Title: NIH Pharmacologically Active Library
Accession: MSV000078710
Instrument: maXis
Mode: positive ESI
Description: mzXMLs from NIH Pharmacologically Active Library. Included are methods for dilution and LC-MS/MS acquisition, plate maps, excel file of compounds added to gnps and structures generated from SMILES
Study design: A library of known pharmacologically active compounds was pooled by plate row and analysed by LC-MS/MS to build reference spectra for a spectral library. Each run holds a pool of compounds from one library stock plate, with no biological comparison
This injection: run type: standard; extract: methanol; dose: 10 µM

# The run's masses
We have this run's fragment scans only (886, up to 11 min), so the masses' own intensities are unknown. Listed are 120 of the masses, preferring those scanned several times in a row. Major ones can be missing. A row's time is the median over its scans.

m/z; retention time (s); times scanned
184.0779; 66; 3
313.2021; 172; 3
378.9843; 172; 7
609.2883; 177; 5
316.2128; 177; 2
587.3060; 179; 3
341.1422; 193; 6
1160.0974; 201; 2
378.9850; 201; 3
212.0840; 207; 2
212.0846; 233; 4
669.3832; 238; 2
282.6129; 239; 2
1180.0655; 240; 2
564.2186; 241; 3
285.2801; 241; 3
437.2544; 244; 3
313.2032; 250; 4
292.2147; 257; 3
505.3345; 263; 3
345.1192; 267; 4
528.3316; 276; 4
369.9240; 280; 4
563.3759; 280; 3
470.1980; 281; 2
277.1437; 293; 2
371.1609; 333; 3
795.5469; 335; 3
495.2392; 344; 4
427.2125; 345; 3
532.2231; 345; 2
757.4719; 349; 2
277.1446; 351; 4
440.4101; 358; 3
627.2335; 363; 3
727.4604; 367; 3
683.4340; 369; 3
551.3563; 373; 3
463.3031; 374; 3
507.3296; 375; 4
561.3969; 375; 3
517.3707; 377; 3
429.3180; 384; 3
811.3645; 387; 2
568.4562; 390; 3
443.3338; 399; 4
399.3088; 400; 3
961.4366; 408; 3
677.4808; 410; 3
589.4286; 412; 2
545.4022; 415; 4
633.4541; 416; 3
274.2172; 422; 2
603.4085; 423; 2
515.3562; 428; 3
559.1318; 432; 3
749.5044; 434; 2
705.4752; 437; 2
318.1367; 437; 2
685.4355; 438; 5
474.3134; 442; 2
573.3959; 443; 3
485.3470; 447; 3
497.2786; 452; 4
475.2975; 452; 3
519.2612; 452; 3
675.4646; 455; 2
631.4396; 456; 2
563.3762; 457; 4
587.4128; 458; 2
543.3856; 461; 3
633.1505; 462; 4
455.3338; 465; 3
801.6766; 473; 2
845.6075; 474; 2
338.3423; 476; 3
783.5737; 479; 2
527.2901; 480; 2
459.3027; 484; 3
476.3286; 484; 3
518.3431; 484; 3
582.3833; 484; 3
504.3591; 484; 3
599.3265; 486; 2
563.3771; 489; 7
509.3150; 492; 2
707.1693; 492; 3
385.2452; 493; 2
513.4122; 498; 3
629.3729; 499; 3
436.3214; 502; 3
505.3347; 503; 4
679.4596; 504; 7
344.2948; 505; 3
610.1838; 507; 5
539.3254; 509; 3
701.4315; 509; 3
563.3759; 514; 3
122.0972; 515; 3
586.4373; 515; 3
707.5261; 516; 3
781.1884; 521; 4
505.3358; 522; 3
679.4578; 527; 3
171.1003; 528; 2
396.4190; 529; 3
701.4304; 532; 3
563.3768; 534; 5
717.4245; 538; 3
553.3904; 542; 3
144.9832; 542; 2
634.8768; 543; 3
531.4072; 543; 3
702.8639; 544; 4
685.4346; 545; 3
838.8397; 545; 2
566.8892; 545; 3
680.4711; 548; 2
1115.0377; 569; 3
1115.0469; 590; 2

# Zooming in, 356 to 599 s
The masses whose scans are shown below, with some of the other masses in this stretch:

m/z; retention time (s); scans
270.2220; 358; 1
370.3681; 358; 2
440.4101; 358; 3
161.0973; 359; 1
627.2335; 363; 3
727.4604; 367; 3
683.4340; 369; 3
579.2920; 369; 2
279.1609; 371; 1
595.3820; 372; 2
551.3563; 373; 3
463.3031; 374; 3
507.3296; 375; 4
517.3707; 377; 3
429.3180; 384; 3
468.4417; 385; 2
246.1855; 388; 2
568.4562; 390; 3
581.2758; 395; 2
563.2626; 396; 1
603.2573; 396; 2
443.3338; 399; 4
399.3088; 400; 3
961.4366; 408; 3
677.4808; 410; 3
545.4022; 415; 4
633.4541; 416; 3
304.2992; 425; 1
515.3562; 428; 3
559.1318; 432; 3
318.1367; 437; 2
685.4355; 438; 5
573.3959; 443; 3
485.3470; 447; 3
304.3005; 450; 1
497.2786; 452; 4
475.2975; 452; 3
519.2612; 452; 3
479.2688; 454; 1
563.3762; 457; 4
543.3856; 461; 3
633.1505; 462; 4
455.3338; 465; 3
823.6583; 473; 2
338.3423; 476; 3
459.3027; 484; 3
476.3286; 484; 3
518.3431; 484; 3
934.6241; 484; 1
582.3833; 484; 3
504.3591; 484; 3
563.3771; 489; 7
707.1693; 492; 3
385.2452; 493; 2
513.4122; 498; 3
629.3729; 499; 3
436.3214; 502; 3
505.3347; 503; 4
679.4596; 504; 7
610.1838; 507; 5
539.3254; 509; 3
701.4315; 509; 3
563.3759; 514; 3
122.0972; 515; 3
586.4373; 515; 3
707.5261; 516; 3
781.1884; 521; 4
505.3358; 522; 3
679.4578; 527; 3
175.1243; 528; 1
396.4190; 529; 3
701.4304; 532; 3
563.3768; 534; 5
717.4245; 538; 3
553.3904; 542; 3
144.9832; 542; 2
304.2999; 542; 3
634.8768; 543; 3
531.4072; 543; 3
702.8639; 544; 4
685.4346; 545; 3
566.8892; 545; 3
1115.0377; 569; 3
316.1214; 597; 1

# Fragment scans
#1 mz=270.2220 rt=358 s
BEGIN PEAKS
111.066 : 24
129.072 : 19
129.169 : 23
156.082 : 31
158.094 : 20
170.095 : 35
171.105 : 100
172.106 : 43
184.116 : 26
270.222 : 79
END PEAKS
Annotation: Best ion formula, uncertain: C19H28N+. Some main peaks are unassigned, so the spectrum may be mixed.

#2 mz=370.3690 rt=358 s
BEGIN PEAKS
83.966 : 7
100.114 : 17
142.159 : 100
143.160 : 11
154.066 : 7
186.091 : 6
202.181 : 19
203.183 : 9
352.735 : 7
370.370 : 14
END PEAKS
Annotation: Best ion formula, uncertain: C23H48NO2+.
Annotated peaks:
  100.114: C6H14N+
  142.159: C9H20N+
  202.181: C11H24NO2+
  370.370: C23H48NO2+ precursor

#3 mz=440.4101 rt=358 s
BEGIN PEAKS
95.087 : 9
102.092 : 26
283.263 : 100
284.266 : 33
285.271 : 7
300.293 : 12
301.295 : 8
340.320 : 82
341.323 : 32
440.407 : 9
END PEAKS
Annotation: Likely formula C27H53NO3 ([M+H]+, ion C27H54NO3+). Likely class: Fatty Acyls.
Ranked candidates for C27H53NO3 [M+H]+:
  CCCCCCCCCCCCCCCC(=O)OCCN1C(C)(C)CC(O)CC1(C)C (in silico), p=21%
  something else, p=79%
Annotated peaks:
  95.087: C7H11+
  102.092: C5H12NO+
  283.263: C18H35O2+
  340.320: C21H42NO2+
  440.407: C27H54NO3+ precursor

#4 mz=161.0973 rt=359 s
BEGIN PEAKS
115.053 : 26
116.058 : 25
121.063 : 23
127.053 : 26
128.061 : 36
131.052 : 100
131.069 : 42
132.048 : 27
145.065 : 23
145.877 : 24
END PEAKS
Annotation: Ion formula C11H13O+; adduct and structure open. This scan alone may not settle the call. Some main peaks are unassigned, so the spectrum may be mixed.

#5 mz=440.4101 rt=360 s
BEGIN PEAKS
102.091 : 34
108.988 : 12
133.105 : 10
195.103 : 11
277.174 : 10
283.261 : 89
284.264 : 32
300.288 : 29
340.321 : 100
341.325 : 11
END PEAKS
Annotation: Likely formula C27H53NO3 ([M+H]+, ion C27H54NO3+). This scan alone may not settle the call.
Ranked candidates for C27H53NO3 [M+H]+:
  CCCCCCCCCCCCCCCC(=O)OCCN1C(C)(C)CC(O)CC1(C)C (in silico), p=16%
  something else, p=84%
Annotated peaks:
  102.091: C5H12NO+
  283.261: C18H35O2+
  300.288: C18H38NO2+
  340.321: C21H42NO2+

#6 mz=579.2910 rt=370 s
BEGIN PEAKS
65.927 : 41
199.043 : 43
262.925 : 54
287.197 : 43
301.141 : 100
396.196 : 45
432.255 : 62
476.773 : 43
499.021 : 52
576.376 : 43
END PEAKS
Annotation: Best ion formula, uncertain: C32H44NaO8+. This scan alone may not settle the call. Some main peaks are unassigned, so the spectrum may be mixed.

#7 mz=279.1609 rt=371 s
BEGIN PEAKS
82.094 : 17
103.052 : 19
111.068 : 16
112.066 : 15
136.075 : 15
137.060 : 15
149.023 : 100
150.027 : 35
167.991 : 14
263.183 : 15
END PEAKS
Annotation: Tentatively Dibutyl phthalate, CCCCOC(=O)c1ccccc1C(=O)OCCCC or a related isomer (C16H22O4, [M+H]+). Some main peaks are unassigned, so the spectrum may be mixed.

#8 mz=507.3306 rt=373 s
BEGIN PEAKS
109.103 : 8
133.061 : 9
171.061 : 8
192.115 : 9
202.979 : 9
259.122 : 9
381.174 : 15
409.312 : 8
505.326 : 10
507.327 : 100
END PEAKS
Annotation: Best ion formula, uncertain: C29H47O7+. This scan alone may not settle the call.

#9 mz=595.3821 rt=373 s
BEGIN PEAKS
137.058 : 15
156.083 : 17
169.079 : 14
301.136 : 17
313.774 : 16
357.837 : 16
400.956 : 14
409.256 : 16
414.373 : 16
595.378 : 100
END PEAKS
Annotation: Best ion formula, uncertain: C33H55O9+. This scan alone may not settle the call. Some main peaks are unassigned, so the spectrum may be mixed.

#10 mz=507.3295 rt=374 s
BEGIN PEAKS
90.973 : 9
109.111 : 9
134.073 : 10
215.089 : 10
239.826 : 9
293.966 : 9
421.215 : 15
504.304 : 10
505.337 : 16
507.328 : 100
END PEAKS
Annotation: Best ion formula, uncertain: C29H47O7+. This scan alone may not settle the call.

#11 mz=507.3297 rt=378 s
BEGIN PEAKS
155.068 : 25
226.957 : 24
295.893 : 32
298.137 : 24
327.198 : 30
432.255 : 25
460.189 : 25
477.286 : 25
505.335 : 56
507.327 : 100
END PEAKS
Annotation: Best ion formula, uncertain: C29H47O7+. This scan alone may not settle the call. Some main peaks are unassigned, so the spectrum may be mixed.

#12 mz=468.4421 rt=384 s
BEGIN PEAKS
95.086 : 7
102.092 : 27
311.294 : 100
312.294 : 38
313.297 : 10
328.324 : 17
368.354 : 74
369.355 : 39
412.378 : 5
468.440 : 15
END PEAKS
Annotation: Tentatively CCCCCCCCCCCCCCCCCC(=O)OCCN1C(C)(C)CC(O)CC1(C)C or a related isomer (C29H57NO3, [M+H]+). Likely class: Fatty Acyls.
Annotated peaks:
  95.086: C7H11+
  102.092: C5H12NO+
  311.294: C20H39O2+
  368.354: C23H46NO2+
  369.355: C27H45+
  412.378: C25H50NO3+ (loss of C4H8)
  468.440: C29H58NO3+ precursor

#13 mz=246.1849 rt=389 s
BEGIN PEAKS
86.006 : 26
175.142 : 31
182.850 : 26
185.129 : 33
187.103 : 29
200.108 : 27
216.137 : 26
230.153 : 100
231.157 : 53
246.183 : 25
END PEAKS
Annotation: Best ion formula, uncertain: C16H24NO+. This scan alone may not settle the call. Some main peaks are unassigned, so the spectrum may be mixed.

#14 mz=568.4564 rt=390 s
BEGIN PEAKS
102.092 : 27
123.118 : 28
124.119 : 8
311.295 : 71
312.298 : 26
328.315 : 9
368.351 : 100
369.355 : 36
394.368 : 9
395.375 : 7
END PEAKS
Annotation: Likely formula C33H61NO6 ([M+H]+, ion C33H62NO6+).
Ranked candidates for C33H61NO6 [M+H]+:
  CCCCCCCCCCCCCCCCCC(=O)OCCN1C(C)(C)CC(OC(=O)CCC(=O)O)CC1(C)C (in silico), p=22%
  something else, p=78%
Annotated peaks:
  102.092: C5H12NO+
  123.118: C9H15+
  311.295: C20H39O2+
  368.351: C23H46NO2+
  394.368: C25H48NO2+

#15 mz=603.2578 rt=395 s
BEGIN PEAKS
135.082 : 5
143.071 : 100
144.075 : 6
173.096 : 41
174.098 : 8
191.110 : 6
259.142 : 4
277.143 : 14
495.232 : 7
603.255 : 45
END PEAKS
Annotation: [M+Na]+ of C33H40O9; best candidate, uncertain: C=C(C)C(=O)OCC(O)COc1ccc(C(C)(C)c2ccc(OCC(COC(=O)C(=C)C)OC(=O)C(=C)C)cc2)cc1.
Ranked candidates for C33H40O9 [M+Na]+:
  C=C(C)C(=O)OCC(O)COc1ccc(C(C)(C)c2ccc(OCC(COC(=O)C(=C)C)OC(=O)C(=C)C)cc2)cc1, p=68%
  something else, p=32%
Annotated peaks:
  135.082: C9H11O+
  143.071: C7H11O3+
  173.096: C12H13O+
  603.255: C33H40NaO9+ precursor

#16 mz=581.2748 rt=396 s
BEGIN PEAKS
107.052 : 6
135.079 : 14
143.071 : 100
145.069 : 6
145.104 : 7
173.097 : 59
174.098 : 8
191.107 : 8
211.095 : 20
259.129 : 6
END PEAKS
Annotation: Appears at about the same time as scan 15, and together they fit one molecule, C33H40O9, as [M+Na]+ there and [M+H]+ here. So this ion is probably C33H41O9+.
Ranked candidates for C33H40O9 [M+H]+:
  C=C(C)C(=O)OCC(O)COc1ccc(C(C)(C)c2ccc(OCC(COC(=O)C(=C)C)OC(=O)C(=C)C)cc2)cc1, p=48%
  C=C(C)OC(=O)CC(O)COc1ccc(C(C)(C)c2ccc(OCC(COC(=O)C(=C)C)OC(=O)C(=C)C)cc2)cc1, p=15%
  something else, p=37%
Annotated peaks:
  135.079: C9H11O+
  143.071: C7H11O3+
  173.097: C12H13O+
  191.107: C12H15O2+
  211.095: C11H15O4+

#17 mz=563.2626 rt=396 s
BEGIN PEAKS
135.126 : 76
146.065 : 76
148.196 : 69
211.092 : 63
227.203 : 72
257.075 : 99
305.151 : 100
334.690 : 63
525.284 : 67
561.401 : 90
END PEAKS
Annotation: Best ion formula, uncertain: C33H39O8+. Another ion of the same compound would help confirm this. Some main peaks are unassigned, so the spectrum may be mixed.

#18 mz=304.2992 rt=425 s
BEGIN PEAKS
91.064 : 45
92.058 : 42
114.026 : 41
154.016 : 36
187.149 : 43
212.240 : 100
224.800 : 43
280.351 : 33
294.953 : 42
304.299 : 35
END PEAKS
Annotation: Best ion formula, uncertain: C21H38N+. This scan alone may not settle the call. Some main peaks are unassigned, so the spectrum may be mixed.

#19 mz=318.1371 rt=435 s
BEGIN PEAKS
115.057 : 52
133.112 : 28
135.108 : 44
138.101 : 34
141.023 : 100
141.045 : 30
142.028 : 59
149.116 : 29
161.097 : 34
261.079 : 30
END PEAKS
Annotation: Best ion formula, uncertain: C17H21ClN3O+. Some main peaks are unassigned, so the spectrum may be mixed.

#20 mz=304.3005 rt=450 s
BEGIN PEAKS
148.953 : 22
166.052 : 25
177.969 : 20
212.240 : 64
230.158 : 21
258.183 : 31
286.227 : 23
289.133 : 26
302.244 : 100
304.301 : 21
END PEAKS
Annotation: Best ion formula, uncertain: C21H38N+. This scan alone may not settle the call. Some main peaks are unassigned, so the spectrum may be mixed.

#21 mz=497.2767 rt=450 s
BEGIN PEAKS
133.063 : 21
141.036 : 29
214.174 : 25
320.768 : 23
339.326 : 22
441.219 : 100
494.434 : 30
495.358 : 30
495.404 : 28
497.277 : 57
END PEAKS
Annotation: Best ion formula, uncertain: C28H43NaO4P+. Another ion of the same compound would help confirm this. Some main peaks are unassigned, so the spectrum may be mixed.

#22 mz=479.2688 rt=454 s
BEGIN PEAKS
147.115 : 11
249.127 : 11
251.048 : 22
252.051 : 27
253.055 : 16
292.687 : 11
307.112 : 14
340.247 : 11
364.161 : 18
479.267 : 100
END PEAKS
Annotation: Best ion formula, uncertain: C28H41NaO3P+. Another ion of the same compound would help confirm this.

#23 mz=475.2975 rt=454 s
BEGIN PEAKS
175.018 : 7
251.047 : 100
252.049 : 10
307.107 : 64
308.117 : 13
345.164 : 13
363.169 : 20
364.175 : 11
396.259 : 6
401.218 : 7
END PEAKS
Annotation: [M+H]+ of C28H43O4P; best candidate, uncertain: bis(2,4-ditert-butylphenyl) hydrogen phosphate, CC(C)(C)c1ccc(OP(=O)(O)Oc2ccc(C(C)(C)C)cc2C(C)(C)C)c(C(C)(C)C)c1. Likely class: Organic phosphoric acids and derivatives.
Ranked candidates for C28H43O4P [M+H]+:
  bis(2,4-ditert-butylphenyl) hydrogen phosphate, CC(C)(C)c1ccc(OP(=O)(O)Oc2ccc(C(C)(C)C)cc2C(C)(C)C)c(C(C)(C)C)c1, p=65%
  something else, p=35%
Annotated peaks:
  307.107: C16H20O4P+
  345.164: C20H26O3P+
  363.169: C20H28O4P+
  401.218: C24H34O3P+ (loss of C4H10O)

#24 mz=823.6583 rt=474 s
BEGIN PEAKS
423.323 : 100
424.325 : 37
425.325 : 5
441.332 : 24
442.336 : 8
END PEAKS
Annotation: Ion formula C54H88NaO4+; adduct and structure open. Likely class: Steroids and steroid derivatives.

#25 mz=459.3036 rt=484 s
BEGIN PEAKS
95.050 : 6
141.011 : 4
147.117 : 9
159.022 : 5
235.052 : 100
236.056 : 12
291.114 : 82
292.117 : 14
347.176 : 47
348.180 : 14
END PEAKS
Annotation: Likely formula C28H43O3P ([M+H]+, ion C28H44O3P+). Likely class: Benzene and substituted derivatives.
Ranked candidates for C28H43O3P [M+H]+:
  bis(2,4-ditert-butylphenyl) hydrogen phosphite, CC(C)(C)c1ccc(OP(O)Oc2ccc(C(C)(C)C)cc2C(C)(C)C)c(C(C)(C)C)c1, p=49%
  bis(3,5-ditert-butylphenyl) hydrogen phosphite, CC(C)(C)c1cc(OP(O)Oc2cc(C(C)(C)C)cc(C(C)(C)C)c2)cc(C(C)(C)C)c1, p=3%
  bis(3,4-ditert-butylphenyl) hydrogen phosphite, CC(C)(C)c1ccc(OP(O)Oc2ccc(C(C)(C)C)c(C(C)(C)C)c2)cc1C(C)(C)C, p=3%
  something else, p=45%
Annotated peaks:
  147.117: C11H15+
  291.114: C16H20O3P+
  347.176: C20H28O3P+

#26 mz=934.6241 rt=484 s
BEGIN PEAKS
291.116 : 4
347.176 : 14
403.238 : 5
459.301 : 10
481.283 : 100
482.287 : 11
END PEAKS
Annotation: [2M+NH4]+ of C28H43O3P; best candidate, uncertain: bis(2,4-ditert-butylphenyl) hydrogen phosphite, CC(C)(C)c1ccc(OP(O)Oc2ccc(C(C)(C)C)cc2C(C)(C)C)c(C(C)(C)C)c1. Likely class: Benzene and substituted derivatives. Another ion of the same compound would help confirm this.

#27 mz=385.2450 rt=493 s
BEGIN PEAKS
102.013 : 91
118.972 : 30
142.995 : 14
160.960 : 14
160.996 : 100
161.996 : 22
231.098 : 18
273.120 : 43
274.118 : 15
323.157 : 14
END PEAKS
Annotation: Likely formula C19H36N4S2 ([M+H]+, ion C19H37N4S2+). This scan alone may not settle the call.
Ranked candidates for C19H36N4S2 [M+H]+:
  4,6-bis(octylsulfanyl)-1,3,5-triazin-2-amine, CCCCCCCCSc1nc(N)nc(SCCCCCCCC)n1, p=17%
  6-(dioctylamino)-1H-1,3,5-triazine-2,4-dithione, CCCCCCCCN(CCCCCCCC)c1nc(=S)[nH]c(=S)[nH]1, p=6%
  CCCCC(CC)CSc1nc(N)nc(SCC(CC)CCCC)n1 (in silico), p=5%
  something else, p=72%
Annotated peaks:
  118.972: C2H3N2S2+
  231.098: C10H19N2S2+
  273.120: C11H21N4S2+

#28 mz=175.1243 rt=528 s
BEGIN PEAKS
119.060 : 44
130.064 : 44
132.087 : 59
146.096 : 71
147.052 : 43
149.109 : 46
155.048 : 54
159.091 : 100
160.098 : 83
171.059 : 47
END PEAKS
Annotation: Likely formula C11H14N2 ([M+H]+, ion C11H15N2+).
Ranked candidates for C11H14N2 [M+H]+:
  2-tert-butyl-1H-benzimidazole, CC(C)(C)c1nc2ccccc2[nH]1, p=17%
  something else, p=83%
Annotated peaks:
  119.060: C7H7N2+ (loss of C4H8)
  130.064: C9H8N+ (loss of C2H7N)
  146.096: C10H12N+ (loss of CH3N)
  149.109: C9H13N2+ (loss of C2H2)
  159.091: C10H11N2+ (loss of CH4)

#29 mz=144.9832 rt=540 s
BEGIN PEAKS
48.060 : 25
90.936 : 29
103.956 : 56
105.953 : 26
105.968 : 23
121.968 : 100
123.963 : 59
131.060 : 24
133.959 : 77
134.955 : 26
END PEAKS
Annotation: Likely inorganic or metal-containing ion.

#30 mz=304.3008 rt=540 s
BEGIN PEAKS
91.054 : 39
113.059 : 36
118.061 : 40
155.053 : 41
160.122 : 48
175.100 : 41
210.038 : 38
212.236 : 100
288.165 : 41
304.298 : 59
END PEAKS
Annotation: Tentatively Benzododecinium, CCCCCCCCCCCC[N+](C)(C)Cc1ccccc1 or a related isomer (C21H38N, [M]+). Some main peaks are unassigned, so the spectrum may be mixed.

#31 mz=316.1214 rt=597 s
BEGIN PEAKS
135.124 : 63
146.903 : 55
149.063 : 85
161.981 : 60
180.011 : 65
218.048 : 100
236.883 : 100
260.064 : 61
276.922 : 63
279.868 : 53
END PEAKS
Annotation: Best ion formula, uncertain: C17H19ClN3O+. This scan alone may not settle the call. Some main peaks are unassigned, so the spectrum may be mixed.

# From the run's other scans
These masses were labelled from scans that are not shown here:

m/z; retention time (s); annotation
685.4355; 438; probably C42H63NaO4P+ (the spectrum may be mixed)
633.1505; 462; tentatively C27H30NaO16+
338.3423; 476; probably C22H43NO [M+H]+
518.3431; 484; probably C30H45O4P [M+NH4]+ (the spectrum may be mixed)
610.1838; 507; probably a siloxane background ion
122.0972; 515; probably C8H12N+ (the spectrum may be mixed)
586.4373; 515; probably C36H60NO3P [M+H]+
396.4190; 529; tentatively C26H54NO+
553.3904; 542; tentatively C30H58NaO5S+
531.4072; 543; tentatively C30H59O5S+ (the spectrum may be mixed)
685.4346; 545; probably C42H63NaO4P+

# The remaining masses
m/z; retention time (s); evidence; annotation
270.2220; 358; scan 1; tentatively C19H28N+ (the spectrum may be mixed)
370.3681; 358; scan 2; tentatively C23H48NO2+
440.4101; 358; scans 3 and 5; probably C27H53NO3 [M+H]+
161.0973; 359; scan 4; probably C11H13O+ (the spectrum may be mixed)
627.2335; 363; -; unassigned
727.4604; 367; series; probably an ethoxylated polymer, in a series 44.026 Da apart in neutral mass
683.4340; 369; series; probably an ethoxylated polymer, in a series 44.026 Da apart in neutral mass
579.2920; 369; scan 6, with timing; probably [2M+Na]+ of the molecule that gives 279.1609 (tentatively Dibutyl phthalate or an isomer), usually a lab contaminant
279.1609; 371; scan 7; tentatively Dibutyl phthalate or an isomer, C16H22O4 [M+H]+ (the spectrum may be mixed), usually a lab contaminant
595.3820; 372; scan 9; tentatively C33H55O9+ (the spectrum may be mixed), in a PEG-type series, so probably a contaminant
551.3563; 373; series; probably an ethoxylated polymer, in a series 44.026 Da apart in neutral mass
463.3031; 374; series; probably an ethoxylated polymer, in a series 44.026 Da apart in neutral mass
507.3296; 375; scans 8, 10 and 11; tentatively C29H47O7+, in a PEG-type series, so probably a contaminant
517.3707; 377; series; probably an ethoxylated polymer, in a series 44.026 Da apart in neutral mass
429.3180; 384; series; probably an ethoxylated polymer, in a series 44.026 Da apart in neutral mass
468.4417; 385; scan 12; tentatively CCCCCCCCCCCCCCCCCC(=O)OCCN1C(C)(C)CC(O)CC1(C)C or an isomer, C29H57NO3 [M+H]+, usually a lab contaminant
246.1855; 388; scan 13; tentatively C16H24NO+ (the spectrum may be mixed)
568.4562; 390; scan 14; probably C33H61NO6 [M+H]+
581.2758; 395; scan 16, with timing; probably [M+H]+ of the molecule that gives 603.2573 (C33H40O9)
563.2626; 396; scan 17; tentatively C33H39O8+ (the spectrum may be mixed)
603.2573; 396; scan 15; tentatively C=C(C)C(=O)OCC(O)COc1ccc(C(C)(C)c2ccc(OCC(COC(=O)C(=C)C)OC(=O)C(=C)C)cc2)cc1, C33H40O9 [M+Na]+
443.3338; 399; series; probably an ethoxylated polymer, in a series 44.026 Da apart in neutral mass
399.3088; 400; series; probably an ethoxylated polymer, in a series 44.026 Da apart in neutral mass
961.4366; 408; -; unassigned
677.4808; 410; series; probably an ethoxylated polymer, in a series 44.026 Da apart in neutral mass
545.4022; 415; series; probably an ethoxylated polymer, in a series 44.026 Da apart in neutral mass
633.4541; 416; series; probably an ethoxylated polymer, in a series 44.026 Da apart in neutral mass
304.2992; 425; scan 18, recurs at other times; tentatively C21H38N+ (the spectrum may be mixed) (perhaps background, or a peak's tail)
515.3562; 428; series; probably an ethoxylated polymer, in a series 44.026 Da apart in neutral mass
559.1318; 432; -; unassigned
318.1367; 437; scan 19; tentatively C17H21ClN3O+ (the spectrum may be mixed)
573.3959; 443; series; probably an ethoxylated polymer, in a series 44.026 Da apart in neutral mass
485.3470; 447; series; probably an ethoxylated polymer, in a series 44.026 Da apart in neutral mass
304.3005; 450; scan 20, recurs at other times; tentatively C21H38N+ (the spectrum may be mixed) (perhaps background, or a peak's tail)
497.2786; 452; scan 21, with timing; probably [M+Na]+ of the molecule that gives 475.2975 (C28H43O4P), usually a lab contaminant
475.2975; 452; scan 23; tentatively bis(2,4-ditert-butylphenyl) hydrogen phosphate, C28H43O4P [M+H]+, usually a lab contaminant
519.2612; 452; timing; probably [M+2Na-H]+ of the molecule that gives 475.2975 (C28H43O4P), usually a lab contaminant
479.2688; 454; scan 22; tentatively C28H41NaO3P+
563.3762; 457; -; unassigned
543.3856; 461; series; probably an ethoxylated polymer, in a series 44.026 Da apart in neutral mass
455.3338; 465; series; probably an ethoxylated polymer, in a series 44.026 Da apart in neutral mass
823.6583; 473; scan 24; C54H88NaO4+
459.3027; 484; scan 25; probably C28H43O3P [M+H]+
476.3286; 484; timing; probably [M+NH4]+ of the molecule that gives 459.3027 (C28H43O3P)
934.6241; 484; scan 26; tentatively bis(2,4-ditert-butylphenyl) hydrogen phosphite, C28H43O3P [2M+NH4]+, usually a lab contaminant
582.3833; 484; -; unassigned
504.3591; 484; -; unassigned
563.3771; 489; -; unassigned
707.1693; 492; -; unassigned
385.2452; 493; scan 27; probably C19H36N4S2 [M+H]+
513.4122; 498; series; probably an ethoxylated polymer, in a series 44.026 Da apart in neutral mass
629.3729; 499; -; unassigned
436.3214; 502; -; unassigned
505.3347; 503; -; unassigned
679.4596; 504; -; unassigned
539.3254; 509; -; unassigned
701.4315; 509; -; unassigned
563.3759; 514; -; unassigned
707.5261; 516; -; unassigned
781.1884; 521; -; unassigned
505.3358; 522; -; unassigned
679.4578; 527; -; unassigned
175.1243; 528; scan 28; probably C11H14N2 [M+H]+
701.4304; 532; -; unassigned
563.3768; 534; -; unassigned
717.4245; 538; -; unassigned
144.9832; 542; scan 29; probably an inorganic or metal-containing ion
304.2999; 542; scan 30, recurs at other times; tentatively Benzododecinium or an isomer, C21H38N [M]+ (the spectrum may be mixed), usually a lab contaminant (perhaps background, or a peak's tail)
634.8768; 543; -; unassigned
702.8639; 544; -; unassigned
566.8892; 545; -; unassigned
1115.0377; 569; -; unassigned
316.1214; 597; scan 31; tentatively C17H19ClN3O+ (the spectrum may be mixed)

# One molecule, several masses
- At 371 s, 2 masses probably come from one molecule, tentatively Dibutyl phthalate or an isomer (C16H22O4), usually a lab contaminant: 279.1609 [M+H]+ and 579.2920 [2M+Na]+.
- At 396 s, 2 masses probably come from one molecule, tentatively C=C(C)C(=O)OCC(O)COc1ccc(C(C)(C)c2ccc(OCC(COC(=O)C(=C)C)OC(=O)C(=C)C)cc2)cc1 (C33H40O9): 603.2573 [M+Na]+ and 581.2758 [M+H]+.
- At 452 s, 3 masses probably come from one molecule, tentatively bis(2,4-ditert-butylphenyl) hydrogen phosphate (C28H43O4P), usually a lab contaminant: 475.2975 [M+H]+, 497.2786 [M+Na]+ and 519.2612 [M+2Na-H]+.
- At 484 s, 2 masses probably come from one molecule, C28H43O3P: 459.3027 [M+H]+ and 476.3286 [M+NH4]+.